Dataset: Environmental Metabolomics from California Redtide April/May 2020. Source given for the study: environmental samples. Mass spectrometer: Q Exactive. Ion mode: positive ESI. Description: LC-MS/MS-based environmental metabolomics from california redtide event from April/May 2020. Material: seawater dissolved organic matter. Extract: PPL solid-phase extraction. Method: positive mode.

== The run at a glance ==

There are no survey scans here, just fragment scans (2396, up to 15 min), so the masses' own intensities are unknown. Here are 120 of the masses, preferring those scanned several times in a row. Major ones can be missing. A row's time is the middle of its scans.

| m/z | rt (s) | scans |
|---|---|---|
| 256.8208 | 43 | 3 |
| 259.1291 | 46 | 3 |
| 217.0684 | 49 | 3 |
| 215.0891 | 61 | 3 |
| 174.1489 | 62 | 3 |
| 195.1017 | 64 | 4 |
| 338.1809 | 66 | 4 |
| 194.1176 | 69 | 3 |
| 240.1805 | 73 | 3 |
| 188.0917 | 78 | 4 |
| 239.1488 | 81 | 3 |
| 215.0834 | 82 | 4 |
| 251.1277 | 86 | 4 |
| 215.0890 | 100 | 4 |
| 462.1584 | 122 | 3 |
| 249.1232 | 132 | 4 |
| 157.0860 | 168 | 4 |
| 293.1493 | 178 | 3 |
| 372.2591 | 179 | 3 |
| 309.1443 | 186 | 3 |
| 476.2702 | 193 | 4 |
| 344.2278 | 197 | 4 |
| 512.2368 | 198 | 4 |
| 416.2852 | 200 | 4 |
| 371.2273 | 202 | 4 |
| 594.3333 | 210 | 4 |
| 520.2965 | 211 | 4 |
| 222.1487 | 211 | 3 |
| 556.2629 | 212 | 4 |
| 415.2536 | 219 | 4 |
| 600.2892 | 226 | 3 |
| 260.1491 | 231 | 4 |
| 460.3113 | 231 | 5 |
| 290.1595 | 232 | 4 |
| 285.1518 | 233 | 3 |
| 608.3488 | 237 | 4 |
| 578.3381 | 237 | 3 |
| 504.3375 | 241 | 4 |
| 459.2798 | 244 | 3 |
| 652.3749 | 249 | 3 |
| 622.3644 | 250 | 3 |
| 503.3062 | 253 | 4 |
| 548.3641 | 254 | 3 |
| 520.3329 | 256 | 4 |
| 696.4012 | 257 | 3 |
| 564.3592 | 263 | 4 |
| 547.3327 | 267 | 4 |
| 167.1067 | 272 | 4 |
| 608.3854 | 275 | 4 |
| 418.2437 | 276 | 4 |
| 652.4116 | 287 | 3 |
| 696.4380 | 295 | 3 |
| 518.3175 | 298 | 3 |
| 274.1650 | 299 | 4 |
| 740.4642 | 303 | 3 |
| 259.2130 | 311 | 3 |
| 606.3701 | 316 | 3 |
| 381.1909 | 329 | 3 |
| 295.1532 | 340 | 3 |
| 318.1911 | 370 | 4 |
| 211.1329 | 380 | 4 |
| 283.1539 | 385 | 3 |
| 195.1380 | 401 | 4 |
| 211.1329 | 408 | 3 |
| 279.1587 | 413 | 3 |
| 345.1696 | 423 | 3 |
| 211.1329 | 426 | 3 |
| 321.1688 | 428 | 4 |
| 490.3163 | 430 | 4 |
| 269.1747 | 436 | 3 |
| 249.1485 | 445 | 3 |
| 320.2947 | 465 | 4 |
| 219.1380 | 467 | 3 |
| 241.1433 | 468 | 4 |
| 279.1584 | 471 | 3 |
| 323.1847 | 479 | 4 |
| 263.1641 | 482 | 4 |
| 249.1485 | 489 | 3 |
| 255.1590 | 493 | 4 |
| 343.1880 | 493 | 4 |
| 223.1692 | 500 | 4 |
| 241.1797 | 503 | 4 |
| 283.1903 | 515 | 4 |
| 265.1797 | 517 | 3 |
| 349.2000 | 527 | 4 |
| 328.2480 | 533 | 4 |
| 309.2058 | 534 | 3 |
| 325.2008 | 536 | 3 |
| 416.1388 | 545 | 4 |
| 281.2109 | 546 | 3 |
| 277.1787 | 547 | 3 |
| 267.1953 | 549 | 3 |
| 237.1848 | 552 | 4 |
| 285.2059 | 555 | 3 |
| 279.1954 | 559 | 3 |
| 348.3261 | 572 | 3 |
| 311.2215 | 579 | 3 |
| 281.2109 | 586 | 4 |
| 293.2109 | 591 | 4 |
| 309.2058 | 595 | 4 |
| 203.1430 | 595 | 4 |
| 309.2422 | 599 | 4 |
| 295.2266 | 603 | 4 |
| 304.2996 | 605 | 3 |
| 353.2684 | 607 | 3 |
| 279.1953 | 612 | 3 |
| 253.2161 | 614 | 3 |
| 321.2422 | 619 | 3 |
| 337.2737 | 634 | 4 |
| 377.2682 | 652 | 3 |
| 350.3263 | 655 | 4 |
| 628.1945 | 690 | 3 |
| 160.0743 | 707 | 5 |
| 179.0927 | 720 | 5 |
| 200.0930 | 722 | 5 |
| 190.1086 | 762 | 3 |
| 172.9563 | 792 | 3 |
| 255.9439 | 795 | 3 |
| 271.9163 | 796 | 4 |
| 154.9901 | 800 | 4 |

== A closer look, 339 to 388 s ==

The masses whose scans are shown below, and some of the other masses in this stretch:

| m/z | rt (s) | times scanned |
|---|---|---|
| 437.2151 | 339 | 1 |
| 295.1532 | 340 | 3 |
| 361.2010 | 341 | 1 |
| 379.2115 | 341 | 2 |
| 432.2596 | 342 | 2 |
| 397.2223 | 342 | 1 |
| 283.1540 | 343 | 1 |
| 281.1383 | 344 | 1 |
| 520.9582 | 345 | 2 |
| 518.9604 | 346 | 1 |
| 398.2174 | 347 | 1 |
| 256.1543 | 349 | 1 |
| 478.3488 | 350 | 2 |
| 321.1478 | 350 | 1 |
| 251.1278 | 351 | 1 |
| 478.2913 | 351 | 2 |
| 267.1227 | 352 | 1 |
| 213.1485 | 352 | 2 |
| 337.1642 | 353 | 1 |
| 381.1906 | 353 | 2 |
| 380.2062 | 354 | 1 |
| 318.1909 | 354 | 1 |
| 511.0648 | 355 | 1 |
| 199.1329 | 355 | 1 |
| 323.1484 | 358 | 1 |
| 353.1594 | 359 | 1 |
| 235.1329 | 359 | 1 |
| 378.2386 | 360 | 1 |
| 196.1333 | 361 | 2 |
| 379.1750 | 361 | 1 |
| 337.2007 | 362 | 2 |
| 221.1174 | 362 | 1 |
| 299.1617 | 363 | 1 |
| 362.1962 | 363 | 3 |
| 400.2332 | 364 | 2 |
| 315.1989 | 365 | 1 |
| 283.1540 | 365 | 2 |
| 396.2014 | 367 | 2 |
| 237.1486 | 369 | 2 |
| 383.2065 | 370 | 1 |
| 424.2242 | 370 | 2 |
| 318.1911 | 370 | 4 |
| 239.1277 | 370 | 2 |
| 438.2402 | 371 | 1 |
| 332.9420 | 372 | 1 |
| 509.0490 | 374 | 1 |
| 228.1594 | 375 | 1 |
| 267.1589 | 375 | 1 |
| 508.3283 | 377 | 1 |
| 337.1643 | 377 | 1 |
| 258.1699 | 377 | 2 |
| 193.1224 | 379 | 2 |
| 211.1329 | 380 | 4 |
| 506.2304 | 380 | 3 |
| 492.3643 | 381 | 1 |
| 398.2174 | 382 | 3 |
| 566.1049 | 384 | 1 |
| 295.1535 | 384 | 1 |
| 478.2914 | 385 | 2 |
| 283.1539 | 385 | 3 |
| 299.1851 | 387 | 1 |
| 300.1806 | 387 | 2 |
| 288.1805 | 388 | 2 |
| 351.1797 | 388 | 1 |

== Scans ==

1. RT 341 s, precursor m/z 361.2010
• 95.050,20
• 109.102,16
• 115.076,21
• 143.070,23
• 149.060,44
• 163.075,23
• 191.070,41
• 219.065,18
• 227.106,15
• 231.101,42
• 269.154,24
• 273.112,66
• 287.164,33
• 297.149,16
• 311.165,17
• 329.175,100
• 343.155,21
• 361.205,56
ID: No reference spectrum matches. No confident formula. Fragments with one fitting formula: 115.076 C6H11O2+, 109.102 C8H13+, 95.050 C6H7O+.

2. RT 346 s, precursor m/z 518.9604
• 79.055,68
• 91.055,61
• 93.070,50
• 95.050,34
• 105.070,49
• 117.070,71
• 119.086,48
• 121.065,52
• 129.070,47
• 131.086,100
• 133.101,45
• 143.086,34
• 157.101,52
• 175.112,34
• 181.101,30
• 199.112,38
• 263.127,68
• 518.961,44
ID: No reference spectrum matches. No confident formula. Fragments with one fitting formula: 143.086 C11H11+, 131.086 C10H11+, 129.070 C10H9+, 121.065 C8H9O+, 119.086 C9H11+, 117.070 C9H9+, 105.070 C8H9+, 95.050 C6H7O+, 93.070 C7H9+, 91.055 C7H7+, 79.055 C6H7+. Commonly read as 91.055 (benzyl or tropylium), though other structures fit.

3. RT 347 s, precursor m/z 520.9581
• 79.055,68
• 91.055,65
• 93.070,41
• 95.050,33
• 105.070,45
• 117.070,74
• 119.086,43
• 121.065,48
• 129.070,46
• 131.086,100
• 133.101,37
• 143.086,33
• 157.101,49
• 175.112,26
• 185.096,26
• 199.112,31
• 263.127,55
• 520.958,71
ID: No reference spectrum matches. No confident formula. Fragments with one fitting formula: 131.086 C10H11+, 129.070 C10H9+, 121.065 C8H9O+, 119.086 C9H11+, 117.070 C9H9+, 105.070 C8H9+, 95.050 C6H7O+, 93.070 C7H9+, 91.055 C7H7+, 79.055 C6H7+. Commonly read as 91.055 (benzyl or tropylium), though other structures fit.

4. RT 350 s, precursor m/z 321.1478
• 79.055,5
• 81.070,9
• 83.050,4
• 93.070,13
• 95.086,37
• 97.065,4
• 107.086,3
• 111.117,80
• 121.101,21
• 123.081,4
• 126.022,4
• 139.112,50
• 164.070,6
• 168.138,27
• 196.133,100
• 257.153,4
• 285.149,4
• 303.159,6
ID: Best ion formula, uncertain: C13H25N2O5S+.
Structure candidates for C13H24N2O5S [M+H]+, most likely first:
  0.14 CCCCCCC=CC(=O)NCC(=O)NCCS(=O)(=O)O (in silico)
  0.86 none of these
Annotated peaks:
  79.055 C6H7+
  81.070 C6H9+
  93.070 C7H9+
  95.086 C7H11+
  97.065 C6H9O+
  111.117 C8H15+
  126.022 C2H8NO3S+ (C11H17NO2 lost)
  139.112 C9H15O+ (C4H10N2O4S lost)
  164.070 C9H10NO2+
  168.138 C10H18NO+ (C3H7NO4S lost)
  196.133 C11H18NO2+ (C2H7NO3S lost)

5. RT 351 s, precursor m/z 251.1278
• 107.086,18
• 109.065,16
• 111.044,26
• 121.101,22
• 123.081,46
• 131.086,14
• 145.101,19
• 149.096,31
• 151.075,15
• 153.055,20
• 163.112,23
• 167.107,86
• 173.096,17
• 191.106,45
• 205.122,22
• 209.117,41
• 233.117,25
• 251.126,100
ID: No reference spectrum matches. No confident formula. Precursor loses H2O to 233.117, C2H2O to 209.117, CH2O2 to 205.122. Fragments with one fitting formula: 131.086 C10H11+, 111.044 C6H7O2+, 109.065 C7H9O+, 107.086 C8H11+.

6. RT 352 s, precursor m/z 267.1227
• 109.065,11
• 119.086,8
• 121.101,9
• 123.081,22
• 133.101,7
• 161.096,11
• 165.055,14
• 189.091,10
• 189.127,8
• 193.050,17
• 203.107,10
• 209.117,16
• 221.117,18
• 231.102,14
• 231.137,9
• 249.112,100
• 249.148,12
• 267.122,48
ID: Likely formula C14H18O5 ([M+H]+, ion C14H19O5+).

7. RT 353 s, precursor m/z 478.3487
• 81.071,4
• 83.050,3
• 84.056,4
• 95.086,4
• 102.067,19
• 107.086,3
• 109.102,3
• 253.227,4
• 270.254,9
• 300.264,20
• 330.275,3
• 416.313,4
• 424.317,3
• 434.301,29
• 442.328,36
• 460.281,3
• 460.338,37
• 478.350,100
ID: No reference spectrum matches. No confident formula. Fragments with one fitting formula: 109.102 C8H13+, 107.086 C8H11+, 102.067 C3H8N3O+, 95.086 C7H11+, 84.056 C3H6N3+, 83.050 C5H7O+, 81.071 C6H9+.

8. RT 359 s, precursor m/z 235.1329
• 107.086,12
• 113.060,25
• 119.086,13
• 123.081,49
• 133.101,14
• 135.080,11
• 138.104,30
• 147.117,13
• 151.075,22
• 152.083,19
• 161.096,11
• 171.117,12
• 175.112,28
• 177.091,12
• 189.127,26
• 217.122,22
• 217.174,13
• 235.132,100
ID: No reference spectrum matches. No confident formula. Precursor loses CH2O2 to 189.127, C2H4O2 to 175.112, CH2O2 + H2O to 171.117. Fragments with one fitting formula: 119.086 C9H11+, 113.060 C6H9O2+, 107.086 C8H11+.

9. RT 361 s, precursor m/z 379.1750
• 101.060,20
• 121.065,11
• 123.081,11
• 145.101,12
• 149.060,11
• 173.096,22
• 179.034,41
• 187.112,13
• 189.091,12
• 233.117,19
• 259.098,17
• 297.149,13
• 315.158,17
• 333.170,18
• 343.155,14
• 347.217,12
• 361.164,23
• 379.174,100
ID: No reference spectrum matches. No confident formula. Precursor loses 2 H2O to 343.155, CH2O2 to 333.170. Fragments with one fitting formula: 121.065 C8H9O+, 101.060 C5H9O2+.

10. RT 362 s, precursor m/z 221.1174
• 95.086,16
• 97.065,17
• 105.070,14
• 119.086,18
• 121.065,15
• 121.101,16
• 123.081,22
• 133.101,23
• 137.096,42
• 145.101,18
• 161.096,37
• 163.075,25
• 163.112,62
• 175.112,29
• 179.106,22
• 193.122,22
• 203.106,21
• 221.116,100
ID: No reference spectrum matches. No confident formula. Precursor loses CO to 193.122, C2H2O to 179.106, CH2O2 to 175.112, C2H4O2 to 161.096. Fragments with one fitting formula: 121.065 C8H9O+, 119.086 C9H11+, 105.070 C8H9+, 97.065 C6H9O+, 95.086 C7H11+.

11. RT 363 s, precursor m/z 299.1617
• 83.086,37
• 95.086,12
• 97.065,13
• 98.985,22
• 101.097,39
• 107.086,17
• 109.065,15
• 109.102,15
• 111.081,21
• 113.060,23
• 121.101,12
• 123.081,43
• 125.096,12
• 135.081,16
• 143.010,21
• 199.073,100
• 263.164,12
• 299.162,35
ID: Tentatively Bis(2-butoxyethyl) hydrogen phosphate, CCCCOCCOP(=O)(O)OCCOCCCC (C12H27O6P, [M+H]+).
Structure candidates for C12H27O6P [M+H]+, most likely first:
  0.58 Bis(2-butoxyethyl) hydrogen phosphate, CCCCOCCOP(=O)(O)OCCOCCCC
  0.42 none of these
Annotated peaks:
  83.086 C6H11+
  95.086 C7H11+
  97.065 C6H9O+
  98.985 H4O4P+
  101.097 C6H13O+ (C6H15O5P lost)
  107.086 C8H11+
  109.065 C7H9O+
  109.102 C8H13+
  111.081 C7H11O+
  113.060 C6H9O2+
  125.096 C8H13O+
  143.010 C2H8O5P+ (C10H20O lost)
  199.073 C6H16O5P+ (C6H12O lost)
  299.162 precursor

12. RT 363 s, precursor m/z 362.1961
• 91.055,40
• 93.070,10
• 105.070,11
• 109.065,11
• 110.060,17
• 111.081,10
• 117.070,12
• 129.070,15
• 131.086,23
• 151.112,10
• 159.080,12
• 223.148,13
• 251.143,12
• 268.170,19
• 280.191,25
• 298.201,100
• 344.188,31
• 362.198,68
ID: Best ion formula, uncertain: C20H28NO5+.
Annotated peaks:
  91.055 C7H7+
  93.070 C7H9+
  105.070 C8H9+
  109.065 C7H9O+
  110.060 C6H8NO+
  111.081 C7H11O+
  117.070 C9H9+
  129.070 C10H9+
  131.086 C10H11+
  151.112 C10H15O+
  159.080 C11H11O+
  223.148 C17H19+ (C3H9NO5 lost)
  251.143 C18H19O+
  268.170 C18H22NO+ (C2H6O4 lost)
  280.191 C16H26NO3+ (C4H2O2 lost)
  344.188 C20H26NO4+ (H2O lost)
  362.198 precursor

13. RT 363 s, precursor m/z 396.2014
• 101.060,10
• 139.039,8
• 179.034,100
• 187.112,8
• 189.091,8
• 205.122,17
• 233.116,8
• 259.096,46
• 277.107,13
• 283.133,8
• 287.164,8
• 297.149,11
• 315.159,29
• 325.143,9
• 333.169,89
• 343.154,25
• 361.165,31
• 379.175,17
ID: Likely formula C20H26O7 ([M+NH4]+, ion C20H30NO7+).

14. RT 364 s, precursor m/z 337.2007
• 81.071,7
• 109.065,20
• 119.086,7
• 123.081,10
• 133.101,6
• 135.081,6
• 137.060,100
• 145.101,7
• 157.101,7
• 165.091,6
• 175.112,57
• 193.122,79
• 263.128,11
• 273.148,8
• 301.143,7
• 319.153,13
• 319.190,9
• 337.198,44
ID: Best ion formula, uncertain: C19H29O5+.
Annotated peaks:
  81.071 C6H9+
  109.065 C7H9O+
  119.086 C9H11+
  137.060 C8H9O2+
  157.101 C12H13+ (C7H16O5 lost)
  165.091 C10H13O2+ (C9H16O3 lost)
  175.112 C12H15O+ (C7H14O4 lost)
  193.122 C12H17O2+ (C7H12O3 lost)

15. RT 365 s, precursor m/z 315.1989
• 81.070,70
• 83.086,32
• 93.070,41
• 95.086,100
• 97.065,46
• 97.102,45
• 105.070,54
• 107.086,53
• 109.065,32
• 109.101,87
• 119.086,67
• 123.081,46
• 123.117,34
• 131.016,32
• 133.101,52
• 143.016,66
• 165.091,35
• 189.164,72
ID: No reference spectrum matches. No confident formula. Fragments with one fitting formula: 123.117 C9H15+, 109.101 C8H13+, 109.065 C7H9O+, 107.086 C8H11+, 105.070 C8H9+, 97.102 C7H13+, 97.065 C6H9O+, 95.086 C7H11+, 93.070 C7H9+, 83.086 C6H11+, 81.070 C6H9+.

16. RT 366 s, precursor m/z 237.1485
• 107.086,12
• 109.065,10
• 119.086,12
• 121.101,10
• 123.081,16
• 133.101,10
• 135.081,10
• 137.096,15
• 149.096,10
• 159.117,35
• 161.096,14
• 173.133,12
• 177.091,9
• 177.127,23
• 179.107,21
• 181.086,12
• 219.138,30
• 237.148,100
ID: Likely formula C14H20O3 ([M+H]+, ion C14H21O3+).
Structure candidates for C14H20O3 [M+H]+, most likely first:
  0.39 CC(=O)C=C(C)C12OOC(C=C1C)CC2(C)C
  0.07 CC(=O)C=C(C)C12OC1(C)C1OC1CC2(C)C
  0.05 CC(=O)C=CC12OC1(C)C1(CCC2(C)C)CO1
  0.49 none of these
Annotated peaks:
  107.086 C8H11+ (C6H10O3 lost)
  109.065 C7H9O+ (C7H12O2 lost)
  119.086 C9H11+ (C5H10O3 lost)
  149.096 C10H13O+ (C4H8O2 lost)
  159.117 C12H15+ (C2H6O3 lost)
  161.096 C11H13O+ (C3H8O2 lost)
  173.133 C13H17+ (CH2O2 + H2O lost)
  177.091 C11H13O2+ (C3H8O lost)
  177.127 C12H17O+ (C2H4O2 lost)
  179.107 C11H15O2+ (C3H6O lost)
  181.086 C10H13O3+ (C4H8 lost)
  219.138 C14H19O2+ (H2O lost)
  237.148 precursor

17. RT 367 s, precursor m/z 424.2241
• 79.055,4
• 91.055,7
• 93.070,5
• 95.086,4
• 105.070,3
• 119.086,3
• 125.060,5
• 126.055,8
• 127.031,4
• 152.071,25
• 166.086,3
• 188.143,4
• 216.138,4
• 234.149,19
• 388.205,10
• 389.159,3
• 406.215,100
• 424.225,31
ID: Likely formula C23H34ClNO4 ([M+H]+, ion C23H35ClNO4+).

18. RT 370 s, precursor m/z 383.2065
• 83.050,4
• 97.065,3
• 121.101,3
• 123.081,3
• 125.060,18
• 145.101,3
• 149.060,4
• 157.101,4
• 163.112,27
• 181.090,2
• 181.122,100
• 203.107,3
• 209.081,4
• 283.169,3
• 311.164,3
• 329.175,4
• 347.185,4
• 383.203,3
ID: Likely formula C20H30O7 ([M+H]+, ion C20H31O7+).
Annotated peaks:
  83.050 C5H7O+
  125.060 C7H9O2+
  149.060 C9H9O2+
  163.112 C11H15O+
  181.122 C11H17O2+

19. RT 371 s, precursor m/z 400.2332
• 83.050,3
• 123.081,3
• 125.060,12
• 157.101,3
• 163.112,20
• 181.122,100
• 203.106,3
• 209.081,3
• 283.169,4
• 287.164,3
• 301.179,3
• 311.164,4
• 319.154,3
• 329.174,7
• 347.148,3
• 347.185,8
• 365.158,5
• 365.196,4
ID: Likely formula C20H30O7 ([M+NH4]+, ion C20H34NO7+). This scan alone may not settle the call.
Annotated peaks:
  125.060 C7H9O2+
  163.112 C11H15O+
  181.122 C11H17O2+
  365.196 C20H29O6+ (H2O + NH3 lost)

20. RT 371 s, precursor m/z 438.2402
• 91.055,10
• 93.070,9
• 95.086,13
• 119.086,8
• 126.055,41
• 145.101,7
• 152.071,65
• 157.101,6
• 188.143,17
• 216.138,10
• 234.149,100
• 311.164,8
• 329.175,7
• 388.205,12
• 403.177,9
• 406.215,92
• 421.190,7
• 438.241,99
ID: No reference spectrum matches. No confident formula. Precursor loses CH4O to 406.215. Fragments with one fitting formula: 126.055 C6H8NO2+, 119.086 C9H11+, 95.086 C7H11+, 93.070 C7H9+, 91.055 C7H7+.

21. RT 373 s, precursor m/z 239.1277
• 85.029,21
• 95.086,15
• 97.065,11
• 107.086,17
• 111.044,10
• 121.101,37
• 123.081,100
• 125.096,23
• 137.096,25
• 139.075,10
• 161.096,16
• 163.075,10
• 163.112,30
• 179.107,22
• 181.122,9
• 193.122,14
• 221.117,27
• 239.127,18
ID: Likely formula C13H18O4 ([M+H]+, ion C13H19O4+).
Annotated peaks:
  85.029 C4H5O2+ (C9H14O2 lost)
  95.086 C7H11+ (C6H8O4 lost)
  97.065 C6H9O+ (C7H10O3 lost)
  107.086 C8H11+ (C5H8O4 lost)
  111.044 C6H7O2+ (C7H12O2 lost)
  125.096 C8H13O+ (C5H6O3 lost)
  139.075 C8H11O2+ (C5H8O2 lost)
  161.096 C11H13O+ (C2H6O3 lost)
  163.075 C10H11O2+ (C3H8O2 lost)
  163.112 C11H15O+ (C2H4O3 lost)
  179.107 C11H15O2+ (C2H4O2 lost)
  181.122 C11H17O2+ (C2H2O2 lost)
  193.122 C12H17O2+ (CH2O2 lost)
  221.117 C13H17O3+ (H2O lost)
  239.127 precursor

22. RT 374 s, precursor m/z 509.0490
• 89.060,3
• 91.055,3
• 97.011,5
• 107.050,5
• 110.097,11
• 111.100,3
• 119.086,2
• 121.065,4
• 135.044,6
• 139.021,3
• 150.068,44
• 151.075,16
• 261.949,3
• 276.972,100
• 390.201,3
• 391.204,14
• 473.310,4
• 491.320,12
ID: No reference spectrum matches. No confident formula. Fragments with one fitting formula: 110.097 C7H12N+, 107.050 C7H7O+.

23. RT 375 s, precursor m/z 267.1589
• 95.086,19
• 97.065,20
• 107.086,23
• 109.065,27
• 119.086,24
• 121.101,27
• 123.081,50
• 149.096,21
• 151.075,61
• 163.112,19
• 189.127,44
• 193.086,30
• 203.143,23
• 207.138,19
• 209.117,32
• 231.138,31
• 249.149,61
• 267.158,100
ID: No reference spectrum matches. No confident formula. Precursor loses H2O to 249.149, 2 H2O to 231.138, C2H4O2 to 207.138, CH2O2 + H2O to 203.143. Fragments with one fitting formula: 119.086 C9H11+, 109.065 C7H9O+, 107.086 C8H11+, 97.065 C6H9O+, 95.086 C7H11+.

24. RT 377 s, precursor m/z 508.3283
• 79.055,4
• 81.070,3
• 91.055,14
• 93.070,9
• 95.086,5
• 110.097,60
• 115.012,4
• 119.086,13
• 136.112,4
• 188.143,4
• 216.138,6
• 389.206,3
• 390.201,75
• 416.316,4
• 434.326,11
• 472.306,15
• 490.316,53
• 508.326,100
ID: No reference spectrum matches. No confident formula. Fragments with one fitting formula: 119.086 C9H11+, 110.097 C7H12N+, 95.086 C7H11+, 93.070 C7H9+, 91.055 C7H7+. Commonly read as 91.055 (benzyl or tropylium), though other structures fit.

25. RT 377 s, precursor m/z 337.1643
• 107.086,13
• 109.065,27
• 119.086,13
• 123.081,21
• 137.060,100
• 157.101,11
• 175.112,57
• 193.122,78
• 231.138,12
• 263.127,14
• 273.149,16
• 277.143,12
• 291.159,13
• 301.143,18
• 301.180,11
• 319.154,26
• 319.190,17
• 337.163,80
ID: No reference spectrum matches. No confident formula. Precursor loses 2 H2O to 301.143, C2H4O2 to 277.143, CH2O2 + H2O to 273.149, C6H10O5 to 175.112. Fragments with one fitting formula: 119.086 C9H11+, 109.065 C7H9O+, 107.086 C8H11+.

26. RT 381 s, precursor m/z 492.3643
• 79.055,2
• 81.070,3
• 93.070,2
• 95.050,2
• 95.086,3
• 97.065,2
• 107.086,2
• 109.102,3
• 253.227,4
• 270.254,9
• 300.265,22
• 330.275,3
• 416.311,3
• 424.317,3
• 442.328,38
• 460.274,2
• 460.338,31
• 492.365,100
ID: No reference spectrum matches. No confident formula. Fragments with one fitting formula: 109.102 C8H13+, 95.086 C7H11+, 81.070 C6H9+.

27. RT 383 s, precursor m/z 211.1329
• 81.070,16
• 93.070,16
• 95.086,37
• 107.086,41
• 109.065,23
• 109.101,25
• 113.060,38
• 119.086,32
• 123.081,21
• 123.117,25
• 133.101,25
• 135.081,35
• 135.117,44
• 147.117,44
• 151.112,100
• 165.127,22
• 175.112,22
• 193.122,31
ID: Likely formula C12H18O3 ([M+H]+, ion C12H19O3+).
Annotated peaks:
  81.070 C6H9+ (C6H10O3 lost)
  93.070 C7H9+ (C5H10O3 lost)
  95.086 C7H11+ (C5H8O3 lost)
  107.086 C8H11+ (C4H8O3 lost)
  109.065 C7H9O+ (C5H10O2 lost)
  109.101 C8H13+ (C4H6O3 lost)
  113.060 C6H9O2+ (C6H10O lost)
  119.086 C9H11+ (C3H8O3 lost)
  123.117 C9H15+ (C3H4O3 lost)
  135.117 C10H15+ (C2H4O3 lost)
  147.117 C11H15+ (CH2O2 + H2O lost)
  151.112 C10H15O+ (C2H4O2 lost)
  165.127 C11H17O+ (CH2O2 lost)
  175.112 C12H15O+ (2 H2O lost)
  193.122 C12H17O2+ (H2O lost)

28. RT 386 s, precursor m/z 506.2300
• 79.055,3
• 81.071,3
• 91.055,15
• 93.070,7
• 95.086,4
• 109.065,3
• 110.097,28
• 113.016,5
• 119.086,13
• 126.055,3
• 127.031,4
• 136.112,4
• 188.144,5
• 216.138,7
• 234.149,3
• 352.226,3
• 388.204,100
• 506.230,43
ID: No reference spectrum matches. No confident formula. Fragments with one fitting formula: 119.086 C9H11+, 110.097 C7H12N+, 93.070 C7H9+, 91.055 C7H7+. Commonly read as 91.055 (benzyl or tropylium), though other structures fit.

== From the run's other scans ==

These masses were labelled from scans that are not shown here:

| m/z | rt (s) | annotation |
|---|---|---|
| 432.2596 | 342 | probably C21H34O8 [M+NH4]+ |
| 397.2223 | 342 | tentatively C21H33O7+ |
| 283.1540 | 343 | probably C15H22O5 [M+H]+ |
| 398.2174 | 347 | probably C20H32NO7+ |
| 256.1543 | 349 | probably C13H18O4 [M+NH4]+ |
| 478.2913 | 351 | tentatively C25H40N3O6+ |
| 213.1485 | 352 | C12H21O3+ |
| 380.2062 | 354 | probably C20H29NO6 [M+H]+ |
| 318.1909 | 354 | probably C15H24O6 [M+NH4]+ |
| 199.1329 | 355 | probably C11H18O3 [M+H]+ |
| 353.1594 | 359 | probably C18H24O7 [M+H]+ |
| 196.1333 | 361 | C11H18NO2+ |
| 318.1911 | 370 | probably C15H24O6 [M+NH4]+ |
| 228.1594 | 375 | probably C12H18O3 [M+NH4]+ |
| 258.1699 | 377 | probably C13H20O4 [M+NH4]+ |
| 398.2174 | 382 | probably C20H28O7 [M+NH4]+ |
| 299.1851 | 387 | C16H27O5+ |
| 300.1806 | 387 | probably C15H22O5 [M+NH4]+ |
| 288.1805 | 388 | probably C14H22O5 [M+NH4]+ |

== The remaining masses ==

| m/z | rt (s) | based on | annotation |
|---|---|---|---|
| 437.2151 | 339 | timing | probably [M+Na]+ of the molecule that gives 432.2596 (C21H34O8) |
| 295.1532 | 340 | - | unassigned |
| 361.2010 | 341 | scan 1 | unassigned |
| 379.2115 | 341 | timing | probably [M+H-2H2O]+ of the molecule that gives 432.2596 (C21H34O8) |
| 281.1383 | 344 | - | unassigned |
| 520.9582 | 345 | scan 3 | unassigned |
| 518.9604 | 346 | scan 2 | unassigned |
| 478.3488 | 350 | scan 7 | unassigned |
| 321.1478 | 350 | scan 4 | tentatively C13H25N2O5S+ |
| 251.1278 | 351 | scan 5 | unassigned |
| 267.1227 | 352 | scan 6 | probably C14H18O5 [M+H]+ |
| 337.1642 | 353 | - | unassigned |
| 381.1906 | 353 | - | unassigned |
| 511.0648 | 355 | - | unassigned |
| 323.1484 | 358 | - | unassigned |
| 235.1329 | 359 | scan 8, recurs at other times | unassigned (perhaps background, or a peak's tail) |
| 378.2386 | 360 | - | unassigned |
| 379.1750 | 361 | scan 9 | unassigned |
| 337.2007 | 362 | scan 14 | tentatively C19H29O5+ |
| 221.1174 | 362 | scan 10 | unassigned |
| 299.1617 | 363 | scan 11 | tentatively Bis(2-butoxyethyl) hydrogen phosphate, C12H27O6P [M+H]+, usually a lab contaminant |
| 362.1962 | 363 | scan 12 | tentatively C20H28NO5+ |
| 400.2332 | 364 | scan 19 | probably C20H30O7 [M+NH4]+ |
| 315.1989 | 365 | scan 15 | unassigned |
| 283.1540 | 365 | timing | probably [M+H-H2O]+ of the molecule that gives 318.1911 (C15H24O6) |
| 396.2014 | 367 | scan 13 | probably C20H26O7 [M+NH4]+ |
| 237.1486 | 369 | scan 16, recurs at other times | probably C14H20O3 [M+H]+ (perhaps background, or a peak's tail) |
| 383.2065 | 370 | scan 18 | probably C20H30O7 [M+H]+ |
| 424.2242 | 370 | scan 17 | probably C23H34ClNO4 [M+H]+ |
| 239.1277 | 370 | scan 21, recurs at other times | probably C13H18O4 [M+H]+ (perhaps background, or a peak's tail) |
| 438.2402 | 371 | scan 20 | unassigned |
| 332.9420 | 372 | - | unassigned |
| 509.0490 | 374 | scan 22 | unassigned |
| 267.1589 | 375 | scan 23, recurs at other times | unassigned (perhaps background, or a peak's tail) |
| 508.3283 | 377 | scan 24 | unassigned |
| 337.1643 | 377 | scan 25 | unassigned |
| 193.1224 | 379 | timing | probably [M+H-H2O]+ of the molecule that gives 211.1329 (C12H18O3) |
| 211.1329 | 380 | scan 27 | probably C12H18O3 [M+H]+ |
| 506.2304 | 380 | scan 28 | unassigned |
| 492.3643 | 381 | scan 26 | unassigned |
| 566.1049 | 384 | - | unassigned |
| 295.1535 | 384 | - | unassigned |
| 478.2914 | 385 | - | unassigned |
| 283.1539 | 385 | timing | probably [M+H]+ of the molecule that gives 300.1806 (C15H22O5) |
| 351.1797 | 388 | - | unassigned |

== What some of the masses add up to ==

- At 342 s, 3 masses probably come from one molecule, C21H34O8: 432.2596 [M+NH4]+, 437.2151 [M+Na]+ and 379.2115 [M+H-2H2O]+.
- At 370 s, 2 masses probably come from one molecule, C15H24O6: 318.1911 [M+NH4]+ and 283.1540 [M+H-H2O]+.
- At 380 s, 2 masses probably come from one molecule, C12H18O3: 211.1329 [M+H]+ and 193.1224 [M+H-H2O]+.
- At 387 s, 2 masses probably come from one molecule, C15H22O5: 300.1806 [M+NH4]+ and 283.1539 [M+H]+.